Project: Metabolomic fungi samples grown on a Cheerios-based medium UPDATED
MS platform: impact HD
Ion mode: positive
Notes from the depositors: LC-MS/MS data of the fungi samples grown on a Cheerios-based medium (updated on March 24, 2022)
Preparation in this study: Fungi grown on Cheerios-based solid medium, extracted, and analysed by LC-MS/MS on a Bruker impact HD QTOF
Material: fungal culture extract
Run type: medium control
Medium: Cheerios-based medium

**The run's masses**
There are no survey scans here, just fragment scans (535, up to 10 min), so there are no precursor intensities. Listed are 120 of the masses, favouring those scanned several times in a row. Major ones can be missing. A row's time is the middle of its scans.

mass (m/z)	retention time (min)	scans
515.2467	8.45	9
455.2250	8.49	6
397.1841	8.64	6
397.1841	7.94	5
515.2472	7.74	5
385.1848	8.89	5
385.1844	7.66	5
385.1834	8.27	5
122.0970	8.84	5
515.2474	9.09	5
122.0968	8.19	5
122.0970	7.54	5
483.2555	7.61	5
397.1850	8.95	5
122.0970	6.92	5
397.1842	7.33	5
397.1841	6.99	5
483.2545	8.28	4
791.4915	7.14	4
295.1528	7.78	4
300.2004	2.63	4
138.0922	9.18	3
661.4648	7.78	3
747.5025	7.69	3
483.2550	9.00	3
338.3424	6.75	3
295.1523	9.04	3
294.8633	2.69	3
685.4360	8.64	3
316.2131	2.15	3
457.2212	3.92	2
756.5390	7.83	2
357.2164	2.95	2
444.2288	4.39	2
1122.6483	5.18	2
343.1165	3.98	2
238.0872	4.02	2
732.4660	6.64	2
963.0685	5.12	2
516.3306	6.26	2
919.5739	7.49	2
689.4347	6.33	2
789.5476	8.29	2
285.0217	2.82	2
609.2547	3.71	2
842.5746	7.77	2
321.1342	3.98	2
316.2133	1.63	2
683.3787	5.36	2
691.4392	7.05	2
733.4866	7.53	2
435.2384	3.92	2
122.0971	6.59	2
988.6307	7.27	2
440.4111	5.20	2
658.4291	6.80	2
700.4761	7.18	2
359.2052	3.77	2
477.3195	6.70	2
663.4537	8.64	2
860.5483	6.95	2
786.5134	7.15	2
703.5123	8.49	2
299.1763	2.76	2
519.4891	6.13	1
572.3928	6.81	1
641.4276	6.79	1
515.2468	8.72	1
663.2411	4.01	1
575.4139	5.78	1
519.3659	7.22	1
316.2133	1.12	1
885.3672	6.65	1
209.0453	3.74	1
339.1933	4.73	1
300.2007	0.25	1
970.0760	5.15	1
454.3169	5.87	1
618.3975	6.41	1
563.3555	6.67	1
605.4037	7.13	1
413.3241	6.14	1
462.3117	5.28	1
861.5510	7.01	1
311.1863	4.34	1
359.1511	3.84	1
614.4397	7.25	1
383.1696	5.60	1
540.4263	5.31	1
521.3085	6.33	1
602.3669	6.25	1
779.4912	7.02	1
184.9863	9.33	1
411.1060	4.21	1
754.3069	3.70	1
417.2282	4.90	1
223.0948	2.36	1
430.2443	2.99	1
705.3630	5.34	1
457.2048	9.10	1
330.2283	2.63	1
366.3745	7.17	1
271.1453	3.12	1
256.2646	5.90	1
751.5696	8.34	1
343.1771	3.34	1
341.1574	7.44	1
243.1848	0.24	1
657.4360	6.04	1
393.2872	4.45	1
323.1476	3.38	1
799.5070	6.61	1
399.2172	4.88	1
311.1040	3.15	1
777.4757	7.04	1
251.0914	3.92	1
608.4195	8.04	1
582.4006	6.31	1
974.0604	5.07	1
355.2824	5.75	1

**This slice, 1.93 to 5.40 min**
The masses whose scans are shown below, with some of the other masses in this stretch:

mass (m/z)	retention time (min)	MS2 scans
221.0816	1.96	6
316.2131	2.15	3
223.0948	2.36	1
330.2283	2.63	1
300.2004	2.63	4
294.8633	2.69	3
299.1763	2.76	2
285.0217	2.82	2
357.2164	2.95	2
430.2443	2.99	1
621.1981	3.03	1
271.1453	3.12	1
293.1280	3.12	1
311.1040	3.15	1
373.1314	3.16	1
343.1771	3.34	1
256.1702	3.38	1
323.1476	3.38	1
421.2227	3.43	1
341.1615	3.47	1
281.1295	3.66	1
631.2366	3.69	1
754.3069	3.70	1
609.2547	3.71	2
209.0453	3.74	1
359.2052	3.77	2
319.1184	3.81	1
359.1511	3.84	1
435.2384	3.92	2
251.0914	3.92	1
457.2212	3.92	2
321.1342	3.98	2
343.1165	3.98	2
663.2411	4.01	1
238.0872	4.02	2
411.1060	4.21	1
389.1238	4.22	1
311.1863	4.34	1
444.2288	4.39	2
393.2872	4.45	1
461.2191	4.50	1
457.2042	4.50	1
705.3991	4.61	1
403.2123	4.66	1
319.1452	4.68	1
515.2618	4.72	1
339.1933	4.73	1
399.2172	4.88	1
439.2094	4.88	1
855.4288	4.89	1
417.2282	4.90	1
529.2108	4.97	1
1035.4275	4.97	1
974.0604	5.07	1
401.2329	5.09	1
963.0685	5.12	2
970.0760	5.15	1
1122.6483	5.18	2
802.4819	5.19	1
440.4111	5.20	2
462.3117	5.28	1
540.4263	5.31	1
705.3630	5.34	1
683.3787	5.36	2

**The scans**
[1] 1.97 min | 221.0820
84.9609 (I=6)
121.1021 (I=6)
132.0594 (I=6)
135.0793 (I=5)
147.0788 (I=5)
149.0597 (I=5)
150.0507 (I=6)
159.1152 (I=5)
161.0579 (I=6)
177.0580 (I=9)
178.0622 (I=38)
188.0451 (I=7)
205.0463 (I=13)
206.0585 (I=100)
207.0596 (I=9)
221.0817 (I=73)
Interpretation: Likely formula C12H12O4 ([M+H]+, ion C12H13O4+). This scan alone may not settle the call. (p = 0.82).
Candidates for C12H12O4 [M+H]+, with the chance of each:
  Eugenitin, COc1cc2oc(C)cc(=O)c2c(O)c1C: 28%
  7-hydroxy-5-methoxy-2,3-dimethylchromone, COc1cc(O)cc2oc(C)c(C)c(=O)c12: 5%
  Isoeugenitin, COc1cc(O)c2c(=O)cc(C)oc2c1C: 4%
  COc1cc(OC)c2c(=O)cc(C)oc2c1: 3%
  none of these: 60%
Annotated peaks:
  221.0817 C12H13O4+ precursor
  206.0585 C11H10O4+•
  178.0622 C10H10O3+•
  149.0597 C9H9O2+
  121.1021 C9H13+

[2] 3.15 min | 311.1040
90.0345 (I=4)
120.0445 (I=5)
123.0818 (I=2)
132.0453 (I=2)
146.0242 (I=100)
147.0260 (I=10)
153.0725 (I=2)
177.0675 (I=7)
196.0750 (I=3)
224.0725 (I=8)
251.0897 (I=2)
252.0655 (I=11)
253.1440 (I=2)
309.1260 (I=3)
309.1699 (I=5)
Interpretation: Formula C17H14N2O4, ion [M+H]+. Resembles Cyclopenol (CN1C(=O)c2ccccc2NC(=O)C12OC2c1cccc(O)c1) but not peak for peak; possibly an isomer.
Annotated peaks:
  252.0655 C15H10NO3+
  224.0725 C14H10NO2+
  177.0675 C9H9N2O2+
  132.0453 C8H6NO+
  120.0445 C7H6NO+

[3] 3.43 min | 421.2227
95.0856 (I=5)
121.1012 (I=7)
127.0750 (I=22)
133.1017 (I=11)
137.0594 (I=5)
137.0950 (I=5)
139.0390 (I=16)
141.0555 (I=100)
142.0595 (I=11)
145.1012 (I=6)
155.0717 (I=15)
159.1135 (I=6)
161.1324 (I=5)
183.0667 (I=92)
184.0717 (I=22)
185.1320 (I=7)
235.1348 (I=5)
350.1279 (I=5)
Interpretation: Likely formula C23H32O7 ([M+H]+, ion C23H33O7+). (p = 0.80).
Candidates for C23H32O7 [M+H]+, with the chance of each:
  Norpenicyrone, COc1cc(=O)oc(C(C)(O)C=C(C)C(O)C(C)=CC2(C)OC(C)C3(C)OC23)c1C: 6%
  COc1cc(=O)oc(C(C)(O)C(O)C(C)=CC(C)=CC2(C)OC(C)C3(C)OC23)c1C: 5%
  none of these: 89%
Annotated peaks:
  235.1348 C14H19O3+
  183.0667 C9H11O4+
  161.1324 C12H17+
  155.0717 C8H11O3+
  145.1012 C11H13+
  141.0555 C7H9O3+
  139.0390 C7H7O3+
  133.1017 C10H13+
  127.0750 C7H11O2+
  121.1012 C9H13+
  95.0856 C7H11+

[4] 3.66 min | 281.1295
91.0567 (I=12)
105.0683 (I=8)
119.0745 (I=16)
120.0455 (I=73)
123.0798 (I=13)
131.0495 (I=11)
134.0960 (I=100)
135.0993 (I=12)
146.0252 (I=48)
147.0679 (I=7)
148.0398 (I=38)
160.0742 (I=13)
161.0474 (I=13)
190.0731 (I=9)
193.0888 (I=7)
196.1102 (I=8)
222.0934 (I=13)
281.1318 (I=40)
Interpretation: C17H16N2O2, [M+H]+: cyclopeptine or an isomer (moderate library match). CN1C(=O)c2ccccc2NC(=O)C1Cc1ccccc1.
Annotated peaks:
  281.1318 C17H17N2O2+ precursor
  222.0934 C15H12NO+
  161.0474 C9H7NO2+•
  148.0398 C8H6NO2+
  134.0960 C9H12N+
  131.0495 C9H7O+
  120.0455 C7H6NO+
  119.0745 C8H9N+•

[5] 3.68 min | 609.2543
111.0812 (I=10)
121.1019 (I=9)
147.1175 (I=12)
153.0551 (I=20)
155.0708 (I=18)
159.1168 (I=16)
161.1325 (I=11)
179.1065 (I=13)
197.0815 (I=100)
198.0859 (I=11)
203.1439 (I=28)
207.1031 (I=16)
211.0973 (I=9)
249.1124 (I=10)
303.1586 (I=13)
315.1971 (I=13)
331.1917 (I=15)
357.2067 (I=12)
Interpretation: Likely formula C30H40O13 ([M+H]+, ion C30H41O13+). This ion alone may not settle the call. (p = 0.90).
Annotated peaks:
  357.2067 C22H29O4+
  331.1917 C20H27O4+
  315.1971 C20H27O3+
  303.1586 C18H23O4+
  249.1124 C14H17O4+
  211.0973 C11H15O4+
  207.1031 C12H15O3+
  203.1439 C14H19O+
  179.1065 C11H15O2+
  161.1325 C12H17+
  159.1168 C12H15+
  155.0708 C8H11O3+
  153.0551 C8H9O3+
  147.1175 C11H15+
  121.1019 C9H13+
  111.0812 C7H11O+

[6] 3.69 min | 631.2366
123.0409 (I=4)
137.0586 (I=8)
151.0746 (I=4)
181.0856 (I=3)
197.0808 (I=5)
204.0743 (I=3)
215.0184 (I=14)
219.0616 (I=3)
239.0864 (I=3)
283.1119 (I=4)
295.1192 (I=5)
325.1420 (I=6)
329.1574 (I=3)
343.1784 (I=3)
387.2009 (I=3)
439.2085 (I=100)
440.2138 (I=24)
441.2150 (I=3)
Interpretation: Elutes with scan 5, and together they fit one molecule, C30H40O13, as [M+H]+ there and [M+Na]+ here. The ion is then C30H40NaO13+.
Annotated peaks:
  439.2085 C24H32NaO6+
  325.1420 C18H22NaO4+
  295.1192 C15H19O6+

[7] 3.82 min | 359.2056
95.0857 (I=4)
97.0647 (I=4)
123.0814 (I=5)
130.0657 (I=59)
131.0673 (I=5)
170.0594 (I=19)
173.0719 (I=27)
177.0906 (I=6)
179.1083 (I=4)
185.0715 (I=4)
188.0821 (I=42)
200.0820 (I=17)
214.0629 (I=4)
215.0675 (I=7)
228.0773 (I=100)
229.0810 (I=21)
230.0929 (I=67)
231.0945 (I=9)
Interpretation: Ion formula probably C14H27N6O5+. This scan alone may not settle the call. (p = 0.74).
Annotated peaks:
  230.0929 C12H12N3O2+
  215.0675 C8H11N2O5+
  200.0820 C11H10N3O+
  188.0821 C10H10N3O+
  185.0715 C11H9N2O+
  173.0719 C10H9N2O+
  170.0594 C9H6N4+•
  130.0657 C9H8N+
  123.0814 C8H11O+
  97.0647 C6H9O+
  95.0857 C7H11+

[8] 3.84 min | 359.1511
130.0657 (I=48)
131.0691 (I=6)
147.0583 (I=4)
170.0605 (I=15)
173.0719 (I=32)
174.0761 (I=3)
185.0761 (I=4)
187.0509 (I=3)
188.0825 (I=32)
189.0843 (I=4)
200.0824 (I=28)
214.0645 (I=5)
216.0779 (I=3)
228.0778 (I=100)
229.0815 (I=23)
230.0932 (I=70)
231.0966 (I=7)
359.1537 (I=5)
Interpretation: Likely formula C21H18N4O2 ([M+H]+, ion C21H19N4O2+). (p = 0.98).
Annotated peaks:
  359.1537 C21H19N4O2+ precursor
  230.0932 C12H12N3O2+
  228.0778 C12H10N3O2+
  200.0824 C11H10N3O+
  188.0825 C10H10N3O+
  173.0719 C10H9N2O+
  170.0605 C11H8NO+
  130.0657 C9H8N+

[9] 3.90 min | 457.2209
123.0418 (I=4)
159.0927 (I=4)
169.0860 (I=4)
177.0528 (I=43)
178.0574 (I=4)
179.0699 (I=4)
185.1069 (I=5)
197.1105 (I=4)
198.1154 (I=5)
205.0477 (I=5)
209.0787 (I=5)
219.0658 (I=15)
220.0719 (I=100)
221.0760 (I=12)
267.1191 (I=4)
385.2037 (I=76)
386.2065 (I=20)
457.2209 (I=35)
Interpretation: [M+Na]+ of C24H34O7; a weak lead is Verrucosidinol, COc1c(C)c(C(C)(O)C(O)C(C)=CC(C)=CC2(C)OC(C)C3(C)OC23)oc(=O)c1C or something close to it. (p = 0.50).
Annotated peaks:
  457.2209 C24H34NaO7+ precursor
  385.2037 C23H29O5+
  220.0719 C10H13NaO4+•
  219.0658 C12H11O4+
  205.0477 C9H10NaO4+
  177.0528 C8H10NaO3+

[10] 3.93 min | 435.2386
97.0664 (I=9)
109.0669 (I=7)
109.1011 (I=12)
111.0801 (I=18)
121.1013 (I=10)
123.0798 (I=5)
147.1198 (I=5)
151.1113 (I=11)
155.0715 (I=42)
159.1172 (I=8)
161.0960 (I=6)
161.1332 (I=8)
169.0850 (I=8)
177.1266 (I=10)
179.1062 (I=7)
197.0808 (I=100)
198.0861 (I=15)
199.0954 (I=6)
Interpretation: Appears at about the same time as scan 9, and the two masses fit one molecule, C24H34O7, as [M+Na]+ there and [M+H]+ here. Without that clue: Likely Penicyrone B, COc1c(C)c(C(C)(O)C=C(C)C(O)C(C)=CC2(C)OC(C)C3(C)OC23)oc(=O)c1C or a close isomer (C24H34O7, [M+H]+). (p = 0.71).
Candidates for C24H34O7 [M+H]+, with the chance of each:
  Penicyrone B, COc1c(C)c(C(C)(O)C=C(C)C(O)C(C)=CC2(C)OC(C)C3(C)OC23)oc(=O)c1C: 7%
  Verrucosidinol, COc1c(C)c(C(C)(O)C(O)C(C)=CC(C)=CC2(C)OC(C)C3(C)OC23)oc(=O)c1C: 6%
  none of these: 87%
Annotated peaks:
  179.1062 C11H15O2+
  161.1332 C12H17+
  161.0960 C11H13O+
  159.1172 C12H15+
  155.0715 C8H11O3+
  151.1113 C10H15O+
  121.1013 C9H13+
  111.0801 C7H11O+
  109.1011 C8H13+
  97.0664 C6H9O+

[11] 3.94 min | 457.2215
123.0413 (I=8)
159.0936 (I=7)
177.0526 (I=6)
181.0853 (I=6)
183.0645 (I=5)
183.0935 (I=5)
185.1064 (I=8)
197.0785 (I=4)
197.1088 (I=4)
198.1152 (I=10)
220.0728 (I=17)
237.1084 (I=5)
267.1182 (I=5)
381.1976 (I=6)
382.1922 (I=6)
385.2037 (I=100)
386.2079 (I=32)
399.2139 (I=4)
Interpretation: Elutes with scan 10, and the two masses fit one molecule, C24H34O7, as [M+H]+ there and [M+Na]+ here. That would make the ion C24H34NaO7+.
Annotated peaks:
  399.2139 C22H32NaO5+
  385.2037 C23H29O5+
  183.0645 C7H12NaO4+
  181.0853 C8H14NaO3+
  177.0526 C8H10NaO3+

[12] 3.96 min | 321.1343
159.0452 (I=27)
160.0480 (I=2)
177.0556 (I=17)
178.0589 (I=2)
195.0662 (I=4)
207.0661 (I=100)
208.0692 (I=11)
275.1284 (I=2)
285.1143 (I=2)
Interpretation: Neutral formula C17H20O6 ([M+H]+); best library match mycophenolic acid, SMILES COc1c(C)c2c(c(O)c1CC=C(C)CCC(=O)O)C(=O)OC2.
Annotated peaks:
  285.1143 C17H17O4+
  275.1284 C16H19O4+
  207.0661 C11H11O4+ (piece *Cc1c(O)c2c(c(C)c1OC)COC2=O)
  195.0662 C10H11O4+ (piece *c1c(O)c2c(c(C)c1OC)COC2=O)
  177.0556 C10H9O3+
  159.0452 C10H7O2+

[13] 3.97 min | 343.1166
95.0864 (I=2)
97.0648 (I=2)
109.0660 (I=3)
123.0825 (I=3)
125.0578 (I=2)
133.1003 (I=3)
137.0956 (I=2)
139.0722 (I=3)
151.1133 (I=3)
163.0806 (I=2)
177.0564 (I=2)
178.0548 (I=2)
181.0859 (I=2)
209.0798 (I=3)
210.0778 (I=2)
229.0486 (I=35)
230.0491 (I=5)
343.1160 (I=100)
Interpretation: Comes out with scan 12, and together they fit one molecule, C17H20O6, as [M+H]+ there and [M+Na]+ here. [M+Na]+ of C17H20O6, probably mycophenolic acid, COc1c(C)c2c(c(O)c1CC=C(C)CCC(=O)O)C(=O)OC2. (p = 0.71).
Candidates for C17H20O6 [M+Na]+, with the chance of each:
  mycophenolic acid, COc1c(C)c2c(c(O)c1CC=C(C)CCC(=O)O)C(=O)OC2: 71%
  COc1c(C)c2c(c(O)c1CCC1(C)CCC(=O)O1)C(=O)OC2: 8%
  COc1c(C)c2c(c(O)c1CC=C(C)CCC(=O)O)CC(=O)O2: 5%
  CC(=CCc1c(O)c2c(c(C)c1CO)COC2=O)CCC(=O)O: 3%
  COc1c(C)c2c(c3c1CCC(C)(CCC(=O)O)O3)C(=O)OC2: 3%
  none of these: 10%
Annotated peaks:
  343.1160 C17H20NaO6+ precursor
  229.0486 C11H10NaO4+
  181.0859 C10H13O3+
  177.0564 C10H9O3+
  151.1133 C10H15O+
  137.0956 C9H13O+
  125.0578 C5H10NaO2+
  109.0660 C7H9O+
  97.0648 C6H9O+
  95.0864 C7H11+

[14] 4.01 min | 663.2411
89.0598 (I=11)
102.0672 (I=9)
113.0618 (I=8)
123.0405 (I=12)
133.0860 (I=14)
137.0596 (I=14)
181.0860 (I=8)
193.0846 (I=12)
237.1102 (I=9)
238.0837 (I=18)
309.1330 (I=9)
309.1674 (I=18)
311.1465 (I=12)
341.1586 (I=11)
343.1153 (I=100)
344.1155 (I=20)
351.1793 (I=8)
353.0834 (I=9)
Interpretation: Appears at about the same time as scan 12, and the two masses fit one molecule, C17H20O6, as [M+H]+ there and [2M+Na]+ here. From this scan alone: Fragments with one fitting formula: 89.0598 C4H9O2+. Formula: undetermined. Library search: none.

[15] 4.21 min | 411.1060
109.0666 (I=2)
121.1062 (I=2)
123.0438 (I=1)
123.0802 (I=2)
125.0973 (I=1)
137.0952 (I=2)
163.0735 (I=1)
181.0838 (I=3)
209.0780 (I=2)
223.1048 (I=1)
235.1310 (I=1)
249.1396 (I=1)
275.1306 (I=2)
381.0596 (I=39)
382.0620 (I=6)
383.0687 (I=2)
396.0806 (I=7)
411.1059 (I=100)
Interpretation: Likely formula C20H20O8 ([M+Na]+, ion C20H20NaO8+). (p = 0.92).
Annotated peaks:
  411.1059 C20H20NaO8+ precursor
  396.0806 C19H17NaO8+•
  381.0596 C18H14NaO8+
  181.0838 C8H14NaO3+
  123.0802 C8H11O+

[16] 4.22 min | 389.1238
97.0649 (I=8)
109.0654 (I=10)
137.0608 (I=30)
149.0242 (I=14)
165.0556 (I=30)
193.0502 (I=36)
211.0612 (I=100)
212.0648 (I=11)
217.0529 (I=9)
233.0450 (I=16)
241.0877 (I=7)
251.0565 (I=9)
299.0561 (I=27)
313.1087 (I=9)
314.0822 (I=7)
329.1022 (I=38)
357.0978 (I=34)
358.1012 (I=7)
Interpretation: Elutes with scan 15, and together they fit one molecule, C20H20O8, as [M+Na]+ there and [M+H]+ here. Level 3: C20H20O8 | [M+H]+ | 3-O-methylfunicone or isomer | O(C)C(=O)c1cc(OC)cc(OC)c1C(=O)c1coc(C=CC)c(OC)c1=O.
Annotated peaks:
  357.0978 C19H17O7+
  329.1022 C18H17O6+
  313.1087 C18H17O5+
  299.0561 C16H11O6+
  251.0565 C12H11O6+
  241.0877 C15H13O3+
  233.0450 C12H9O5+
  211.0612 C10H11O5+
  193.0502 C10H9O4+
  165.0556 C9H9O3+
  109.0654 C7H9O+
  97.0649 C6H9O+

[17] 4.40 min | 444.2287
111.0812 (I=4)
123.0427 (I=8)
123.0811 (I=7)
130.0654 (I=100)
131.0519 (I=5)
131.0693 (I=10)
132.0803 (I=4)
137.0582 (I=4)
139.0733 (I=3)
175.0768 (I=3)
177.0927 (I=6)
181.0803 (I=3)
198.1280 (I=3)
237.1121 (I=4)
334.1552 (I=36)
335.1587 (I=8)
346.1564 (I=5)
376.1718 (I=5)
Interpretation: Likely Puberulin, C=CC(C)(C)C12CC3C(=O)NC(Cc4ccccc4)C(=O)N3C1N(C(C)=O)c1ccccc12 or a close isomer (C27H29N3O3, [M+H]+). (p = 0.73).
Annotated peaks:
  346.1564 C21H20N3O2+
  334.1552 C20H20N3O2+
  177.0927 C11H13O2+
  132.0803 C9H10N+
  130.0654 C9H8N+
  123.0811 C8H11O+

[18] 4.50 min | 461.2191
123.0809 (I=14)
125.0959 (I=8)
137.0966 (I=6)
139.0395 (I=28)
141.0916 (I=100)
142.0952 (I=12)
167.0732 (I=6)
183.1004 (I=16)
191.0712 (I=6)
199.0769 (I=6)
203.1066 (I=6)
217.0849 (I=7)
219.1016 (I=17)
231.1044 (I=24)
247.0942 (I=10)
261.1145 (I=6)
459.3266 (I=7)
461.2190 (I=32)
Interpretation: Likely formula C25H32O8 ([M+H]+, ion C25H33O8+). (p = 0.93).
Candidates for C25H32O8 [M+H]+, with the chance of each:
  aurovertin b, CCC1OC2(C)C(O)C(C=CC=CC=Cc3oc(=O)cc(OC)c3C)OC1(C)C2OC(C)=O: 43%
  CCC1OC2OC3C(O)C(C=CC=CC=Cc4oc(=O)cc(OC)c4C)OC3C2(C)C1(C)O: 11%
  none of these: 46%
Annotated peaks:
  461.2190 C25H33O8+ precursor
  261.1145 C15H17O4+
  219.1016 C13H15O3+
  203.1066 C13H15O2+
  199.0769 C13H11O2+
  191.0712 C11H11O3+
  141.0916 C8H13O2+
  139.0395 C7H7O3+
  137.0966 C9H13O+
  125.0959 C8H13O+
  123.0809 C8H11O+

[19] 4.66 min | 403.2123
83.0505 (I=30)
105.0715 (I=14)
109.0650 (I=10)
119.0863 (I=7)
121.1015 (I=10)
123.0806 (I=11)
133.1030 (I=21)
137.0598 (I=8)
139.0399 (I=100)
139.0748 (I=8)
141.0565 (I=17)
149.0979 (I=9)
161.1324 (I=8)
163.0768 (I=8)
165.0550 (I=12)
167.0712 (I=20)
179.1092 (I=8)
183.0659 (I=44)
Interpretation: Likely formula C23H30O6 ([M+H]+, ion C23H31O6+). (p = 0.70).
Candidates, with the chance of each:
  COc1cc(=O)oc(C2(C)OC2C(C)=CC(C)=CC2(C)OC(C)C3(C)OC23)c1C as [M+H]+: 18%
  COc1cc(=O)oc(C(C)=CC(C)(O)C(O)C(C)=CC2(C)OC(C)C3(C)OC23)c1C as [M+H-H2O]+: 5%
  COc1cc(=O)oc(C(C)(O)C(O)C(C)=CC(C)=CC2(C)OC(C)C3(C)OC23)c1C as [M+H-H2O]+: 5%
  none of these: 72%
Annotated peaks:
  183.0659 C9H11O4+
  167.0712 C9H11O3+
  165.0550 C9H9O3+
  163.0768 C10H11O2+
  161.1324 C12H17+
  139.0748 C8H11O2+
  139.0399 C7H7O3+
  123.0806 C8H11O+
  121.1015 C9H13+
  119.0863 C9H11+
  109.0650 C7H9O+
  105.0715 C8H9+
  83.0505 C5H7O+

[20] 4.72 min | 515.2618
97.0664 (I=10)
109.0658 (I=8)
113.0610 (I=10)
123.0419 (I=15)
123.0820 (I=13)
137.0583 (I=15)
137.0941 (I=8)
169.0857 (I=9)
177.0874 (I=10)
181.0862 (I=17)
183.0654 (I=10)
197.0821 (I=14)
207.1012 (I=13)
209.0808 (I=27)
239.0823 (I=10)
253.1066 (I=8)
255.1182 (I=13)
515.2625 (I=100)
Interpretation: Fragments with one fitting formula: 123.0820 C8H11O+, 113.0610 C6H9O2+, 109.0658 C7H9O+. Formula: undetermined. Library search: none.

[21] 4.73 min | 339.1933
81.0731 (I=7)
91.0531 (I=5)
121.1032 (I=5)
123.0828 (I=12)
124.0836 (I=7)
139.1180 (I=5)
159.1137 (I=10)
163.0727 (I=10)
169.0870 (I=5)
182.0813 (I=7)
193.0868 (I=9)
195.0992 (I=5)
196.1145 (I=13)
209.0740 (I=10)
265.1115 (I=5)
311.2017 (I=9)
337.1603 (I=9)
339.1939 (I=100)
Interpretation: The ion is C20H28NaO3+. This scan alone may not settle the call.

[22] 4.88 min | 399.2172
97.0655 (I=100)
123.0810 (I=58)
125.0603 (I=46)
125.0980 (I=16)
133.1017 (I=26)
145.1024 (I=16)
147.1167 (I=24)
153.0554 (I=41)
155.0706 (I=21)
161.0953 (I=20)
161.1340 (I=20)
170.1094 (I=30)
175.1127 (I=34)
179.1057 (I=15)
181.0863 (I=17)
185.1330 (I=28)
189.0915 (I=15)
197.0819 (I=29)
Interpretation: The ion is C24H31O5+. (p = 0.98).
Annotated peaks:
  189.0915 C12H13O2+
  185.1330 C14H17+
  181.0863 C10H13O3+
  175.1127 C12H15O+
  170.1094 C13H14+•
  161.1340 C12H17+
  155.0706 C8H11O3+
  153.0554 C8H9O3+
  147.1167 C11H15+
  145.1024 C11H13+
  133.1017 C10H13+
  125.0603 C7H9O2+
  123.0810 C8H11O+
  97.0655 C6H9O+

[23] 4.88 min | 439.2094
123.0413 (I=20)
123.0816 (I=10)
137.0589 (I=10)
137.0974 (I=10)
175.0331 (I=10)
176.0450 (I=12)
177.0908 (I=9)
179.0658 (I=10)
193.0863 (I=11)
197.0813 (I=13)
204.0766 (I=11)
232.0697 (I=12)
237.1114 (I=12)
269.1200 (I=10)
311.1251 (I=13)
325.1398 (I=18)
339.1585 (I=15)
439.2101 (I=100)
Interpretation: The ion is C24H32NaO6+. This ion alone may not settle the call. (p = 0.95).
Annotated peaks:
  439.2101 C24H32NaO6+ precursor
  311.1251 C17H20NaO4+
  269.1200 C17H17O3+
  204.0766 C10H13NaO3+•
  193.0863 C11H13O3+
  177.0908 C11H13O2+
  176.0450 C8H9NaO3+•
  137.0974 C9H13O+
  123.0816 C8H11O+

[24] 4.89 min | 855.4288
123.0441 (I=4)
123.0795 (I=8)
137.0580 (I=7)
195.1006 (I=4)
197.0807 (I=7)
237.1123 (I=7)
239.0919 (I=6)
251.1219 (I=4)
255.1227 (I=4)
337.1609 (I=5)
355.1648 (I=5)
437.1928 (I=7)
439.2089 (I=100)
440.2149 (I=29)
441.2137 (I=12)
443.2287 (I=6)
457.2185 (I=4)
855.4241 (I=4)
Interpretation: The ion is C48H64NaO12+. This ion alone may not settle the call. (p = 0.95).
Annotated peaks:
  855.4241 C48H64NaO12+ precursor
  337.1609 C25H21O+
  239.0919 C12H15O5+
  123.0795 C6H12NaO+

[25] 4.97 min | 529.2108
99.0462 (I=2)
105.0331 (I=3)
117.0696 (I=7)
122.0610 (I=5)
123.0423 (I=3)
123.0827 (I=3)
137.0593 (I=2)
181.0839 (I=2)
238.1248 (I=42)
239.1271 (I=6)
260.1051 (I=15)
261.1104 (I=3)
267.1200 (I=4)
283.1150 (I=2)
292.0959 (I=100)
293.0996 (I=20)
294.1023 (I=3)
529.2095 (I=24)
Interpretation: C32H30N2O4, [M+Na]+: Asperphenamate or an isomer (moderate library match). O=C(NC(COC(=O)C(Cc1ccccc1)NC(=O)c1ccccc1)Cc1ccccc1)c1ccccc1.
Annotated peaks:
  529.2095 C32H30N2NaO4+ precursor
  292.0959 C16H15NNaO3+
  260.1051 C16H15NNaO+
  238.1248 C16H16NO+
  122.0610 C7H8NO+
  117.0696 C9H9+
  105.0331 C7H5O+

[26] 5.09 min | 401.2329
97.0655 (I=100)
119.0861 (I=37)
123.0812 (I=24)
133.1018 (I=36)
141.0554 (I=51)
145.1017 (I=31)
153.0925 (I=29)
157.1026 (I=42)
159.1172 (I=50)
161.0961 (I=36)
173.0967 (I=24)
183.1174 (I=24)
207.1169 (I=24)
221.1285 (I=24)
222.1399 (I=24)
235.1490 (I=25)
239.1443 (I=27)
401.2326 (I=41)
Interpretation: Likely formula C24H32O5 ([M+H]+, ion C24H33O5+). (p = 0.93).
Candidates for C24H32O5 [M+H]+, with the chance of each:
  Deoxyverrucosidin, COc1c(C)c(C(C)=CC(C)=CC(C)=CC2(C)OC(C)C3(C)OC23)oc(=O)c1C: 40%
  none of these: 60%
Annotated peaks:
  401.2326 C24H33O5+ precursor
  239.1443 C17H19O+
  235.1490 C18H19+
  222.1399 C17H18+•
  207.1169 C16H15+
  183.1174 C14H15+
  173.0967 C12H13O+
  161.0961 C11H13O+
  159.1172 C12H15+
  157.1026 C12H13+
  153.0925 C9H13O2+
  145.1017 C11H13+
  141.0554 C7H9O3+
  133.1018 C10H13+
  123.0812 C8H11O+
  119.0861 C9H11+
  97.0655 C6H9O+

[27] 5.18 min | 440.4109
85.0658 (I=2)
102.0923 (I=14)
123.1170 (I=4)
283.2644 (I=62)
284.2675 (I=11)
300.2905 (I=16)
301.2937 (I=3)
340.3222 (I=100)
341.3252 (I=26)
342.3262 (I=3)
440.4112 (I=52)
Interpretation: Likely formula C27H53NO3 ([M+H]+, ion C27H54NO3+). (p = 0.94).
Candidates for C27H53NO3 [M+H]+, with the chance of each:
  CCCCCCCCCCCCCCCC(=O)OCCN1C(C)(C)CC(O)CC1(C)C (in silico): 20%
  none of these: 80%
Annotated peaks:
  440.4112 C27H54NO3+ precursor
  340.3222 C21H42NO2+
  300.2905 C18H38NO2+
  283.2644 C18H35O2+
  102.0923 C5H12NO+

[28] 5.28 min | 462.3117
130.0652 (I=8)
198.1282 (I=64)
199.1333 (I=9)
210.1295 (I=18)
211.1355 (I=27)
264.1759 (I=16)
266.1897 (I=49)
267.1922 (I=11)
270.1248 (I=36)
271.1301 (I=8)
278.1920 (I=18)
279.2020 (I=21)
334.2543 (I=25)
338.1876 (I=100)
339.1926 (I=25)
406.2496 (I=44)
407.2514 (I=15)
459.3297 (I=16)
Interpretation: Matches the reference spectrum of echinulin. Formula C29H39N3O2, ion [M+H]+, structure C=CC(C)(C)c1[nH]c2c(CC=C(C)C)cc(CC=C(C)C)cc2c1CC1NC(=O)C(C)NC1=O.
Annotated peaks:
  406.2496 C25H32N3O2+
  338.1876 C20H24N3O2+
  334.2543 C24H32N+
  278.1920 C20H24N+
  270.1248 C15H16N3O2+
  266.1897 C19H24N+
  264.1759 C19H22N+
  211.1355 C15H17N+•
  210.1295 C15H16N+
  198.1282 C14H16N+
  130.0652 C9H8N+ indolylmethyl (quinolinium)

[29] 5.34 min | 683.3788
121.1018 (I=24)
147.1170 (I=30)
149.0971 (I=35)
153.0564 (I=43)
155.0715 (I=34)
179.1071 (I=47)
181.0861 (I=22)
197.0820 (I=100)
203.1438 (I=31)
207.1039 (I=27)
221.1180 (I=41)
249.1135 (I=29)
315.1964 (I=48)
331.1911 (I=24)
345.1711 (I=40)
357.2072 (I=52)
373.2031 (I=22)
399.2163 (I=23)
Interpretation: Fragments with one fitting formula: 155.0715 C8H11O3+, 147.1170 C11H15+, 121.1018 C9H13+. Ranked ion formulas (unconfirmed): C39H55O10+, score 0.19; C32H60O13P+, score 0.15. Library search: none.

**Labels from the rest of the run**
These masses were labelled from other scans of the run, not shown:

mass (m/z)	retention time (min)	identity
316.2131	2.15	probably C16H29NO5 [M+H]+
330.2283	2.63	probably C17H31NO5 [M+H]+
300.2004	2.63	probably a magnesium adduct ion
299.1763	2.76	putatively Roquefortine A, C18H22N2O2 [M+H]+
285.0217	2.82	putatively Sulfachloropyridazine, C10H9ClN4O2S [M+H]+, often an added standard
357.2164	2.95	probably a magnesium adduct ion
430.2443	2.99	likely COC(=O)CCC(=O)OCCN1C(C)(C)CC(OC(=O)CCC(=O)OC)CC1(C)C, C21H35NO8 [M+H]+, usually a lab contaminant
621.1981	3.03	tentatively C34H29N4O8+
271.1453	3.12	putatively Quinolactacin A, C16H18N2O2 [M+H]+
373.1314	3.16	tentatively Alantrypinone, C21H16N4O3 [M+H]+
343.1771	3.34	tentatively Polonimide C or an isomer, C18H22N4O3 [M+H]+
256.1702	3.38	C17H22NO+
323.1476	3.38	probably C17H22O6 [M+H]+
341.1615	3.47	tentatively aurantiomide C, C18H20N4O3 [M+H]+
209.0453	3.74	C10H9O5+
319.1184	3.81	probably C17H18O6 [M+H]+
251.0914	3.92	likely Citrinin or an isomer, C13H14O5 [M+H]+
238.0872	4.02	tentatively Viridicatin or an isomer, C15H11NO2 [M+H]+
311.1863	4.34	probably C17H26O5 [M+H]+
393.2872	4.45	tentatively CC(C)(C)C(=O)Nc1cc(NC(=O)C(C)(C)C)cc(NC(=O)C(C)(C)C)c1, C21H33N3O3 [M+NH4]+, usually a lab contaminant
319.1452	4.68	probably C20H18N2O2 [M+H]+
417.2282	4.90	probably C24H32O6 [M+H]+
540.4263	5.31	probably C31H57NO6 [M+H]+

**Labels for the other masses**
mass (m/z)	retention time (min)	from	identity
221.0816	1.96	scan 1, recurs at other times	probably C12H12O4 [M+H]+ (perhaps background, or a peak's tail)
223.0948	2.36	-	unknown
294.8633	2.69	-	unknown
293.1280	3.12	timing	probably [M+Na]+ of the molecule that gives 271.1453 (putatively Quinolactacin A)
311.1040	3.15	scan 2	tentatively Cyclopenol or an isomer, C17H14N2O4 [M+H]+
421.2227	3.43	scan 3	probably C23H32O7 [M+H]+
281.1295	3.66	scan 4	tentatively cyclopeptine or an isomer, C17H16N2O2 [M+H]+
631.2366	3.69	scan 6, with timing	probably [M+Na]+ of the molecule that gives 609.2547 (C30H40O13)
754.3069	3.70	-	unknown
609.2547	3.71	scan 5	probably C30H40O13 [M+H]+
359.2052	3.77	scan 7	tentatively C14H27N6O5+
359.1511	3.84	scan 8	probably C21H18N4O2 [M+H]+
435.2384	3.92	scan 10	likely Penicyrone B or an isomer, C24H34O7 [M+H]+
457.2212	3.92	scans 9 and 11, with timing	tentatively Verrucosidinol or an isomer, C24H34O7 [M+Na]+, though it may just be [M+Na]+ of the molecule that gives 435.2384 (likely Penicyrone B or an isomer)
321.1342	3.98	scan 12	putatively mycophenolic acid, C17H20O6 [M+H]+
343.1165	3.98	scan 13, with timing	probably [M+Na]+ of the molecule that gives 321.1342 (putatively mycophenolic acid)
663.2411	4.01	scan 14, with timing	probably [2M+Na]+ of the molecule that gives 321.1342 (putatively mycophenolic acid)
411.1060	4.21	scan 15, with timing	probably [M+Na]+ of the molecule that gives 389.1238 (tentatively 3-O-methylfunicone or an isomer)
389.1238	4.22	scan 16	tentatively 3-O-methylfunicone or an isomer, C20H20O8 [M+H]+
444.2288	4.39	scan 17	likely Puberulin or an isomer, C27H29N3O3 [M+H]+
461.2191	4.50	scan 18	probably C25H32O8 [M+H]+
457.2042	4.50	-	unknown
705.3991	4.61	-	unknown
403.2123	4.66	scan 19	probably C23H30O6 [M+H]+
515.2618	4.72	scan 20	unknown
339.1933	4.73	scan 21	probably C20H28NaO3+
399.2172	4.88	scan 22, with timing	probably [M+H-H2O]+ of the molecule that gives 417.2282 (C24H32O6)
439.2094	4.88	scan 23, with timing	probably [M+Na]+ of the molecule that gives 417.2282 (C24H32O6)
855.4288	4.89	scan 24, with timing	probably [2M+Na]+ of the molecule that gives 417.2282 (C24H32O6)
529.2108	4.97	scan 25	tentatively Asperphenamate or an isomer, C32H30N2O4 [M+Na]+
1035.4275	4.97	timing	probably [2M+Na]+ of the molecule that gives 529.2108 (tentatively Asperphenamate or an isomer)
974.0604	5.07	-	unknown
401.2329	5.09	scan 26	probably C24H32O5 [M+H]+
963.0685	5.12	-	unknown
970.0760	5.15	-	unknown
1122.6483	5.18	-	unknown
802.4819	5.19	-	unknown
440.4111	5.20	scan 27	probably C27H53NO3 [M+H]+
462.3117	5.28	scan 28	putatively echinulin, C29H39N3O2 [M+H]+
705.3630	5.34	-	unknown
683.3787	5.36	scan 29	unknown

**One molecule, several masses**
- At 3.12 min, 2 masses probably come from one molecule, putatively Quinolactacin A (C16H18N2O2): 271.1453 [M+H]+ and 293.1280 [M+Na]+.
- At 3.71 min, 2 masses probably come from one molecule, C30H40O13: 609.2547 [M+H]+ and 631.2366 [M+Na]+.
- At 3.98 min, 3 masses probably come from one molecule, putatively mycophenolic acid (C17H20O6): 321.1342 [M+H]+, 343.1165 [M+Na]+ and 663.2411 [2M+Na]+.
- At 4.22 min, 2 masses probably come from one molecule, tentatively 3-O-methylfunicone or an isomer (C20H20O8): 389.1238 [M+H]+ and 411.1060 [M+Na]+.
- At 4.90 min, 4 masses probably come from one molecule, C24H32O6: 417.2282 [M+H]+, 439.2094 [M+Na]+, 399.2172 [M+H-H2O]+ and 855.4288 [2M+Na]+.
- At 4.97 min, 2 masses probably come from one molecule, tentatively Asperphenamate or an isomer (C32H30N2O4): 529.2108 [M+Na]+ and 1035.4275 [2M+Na]+.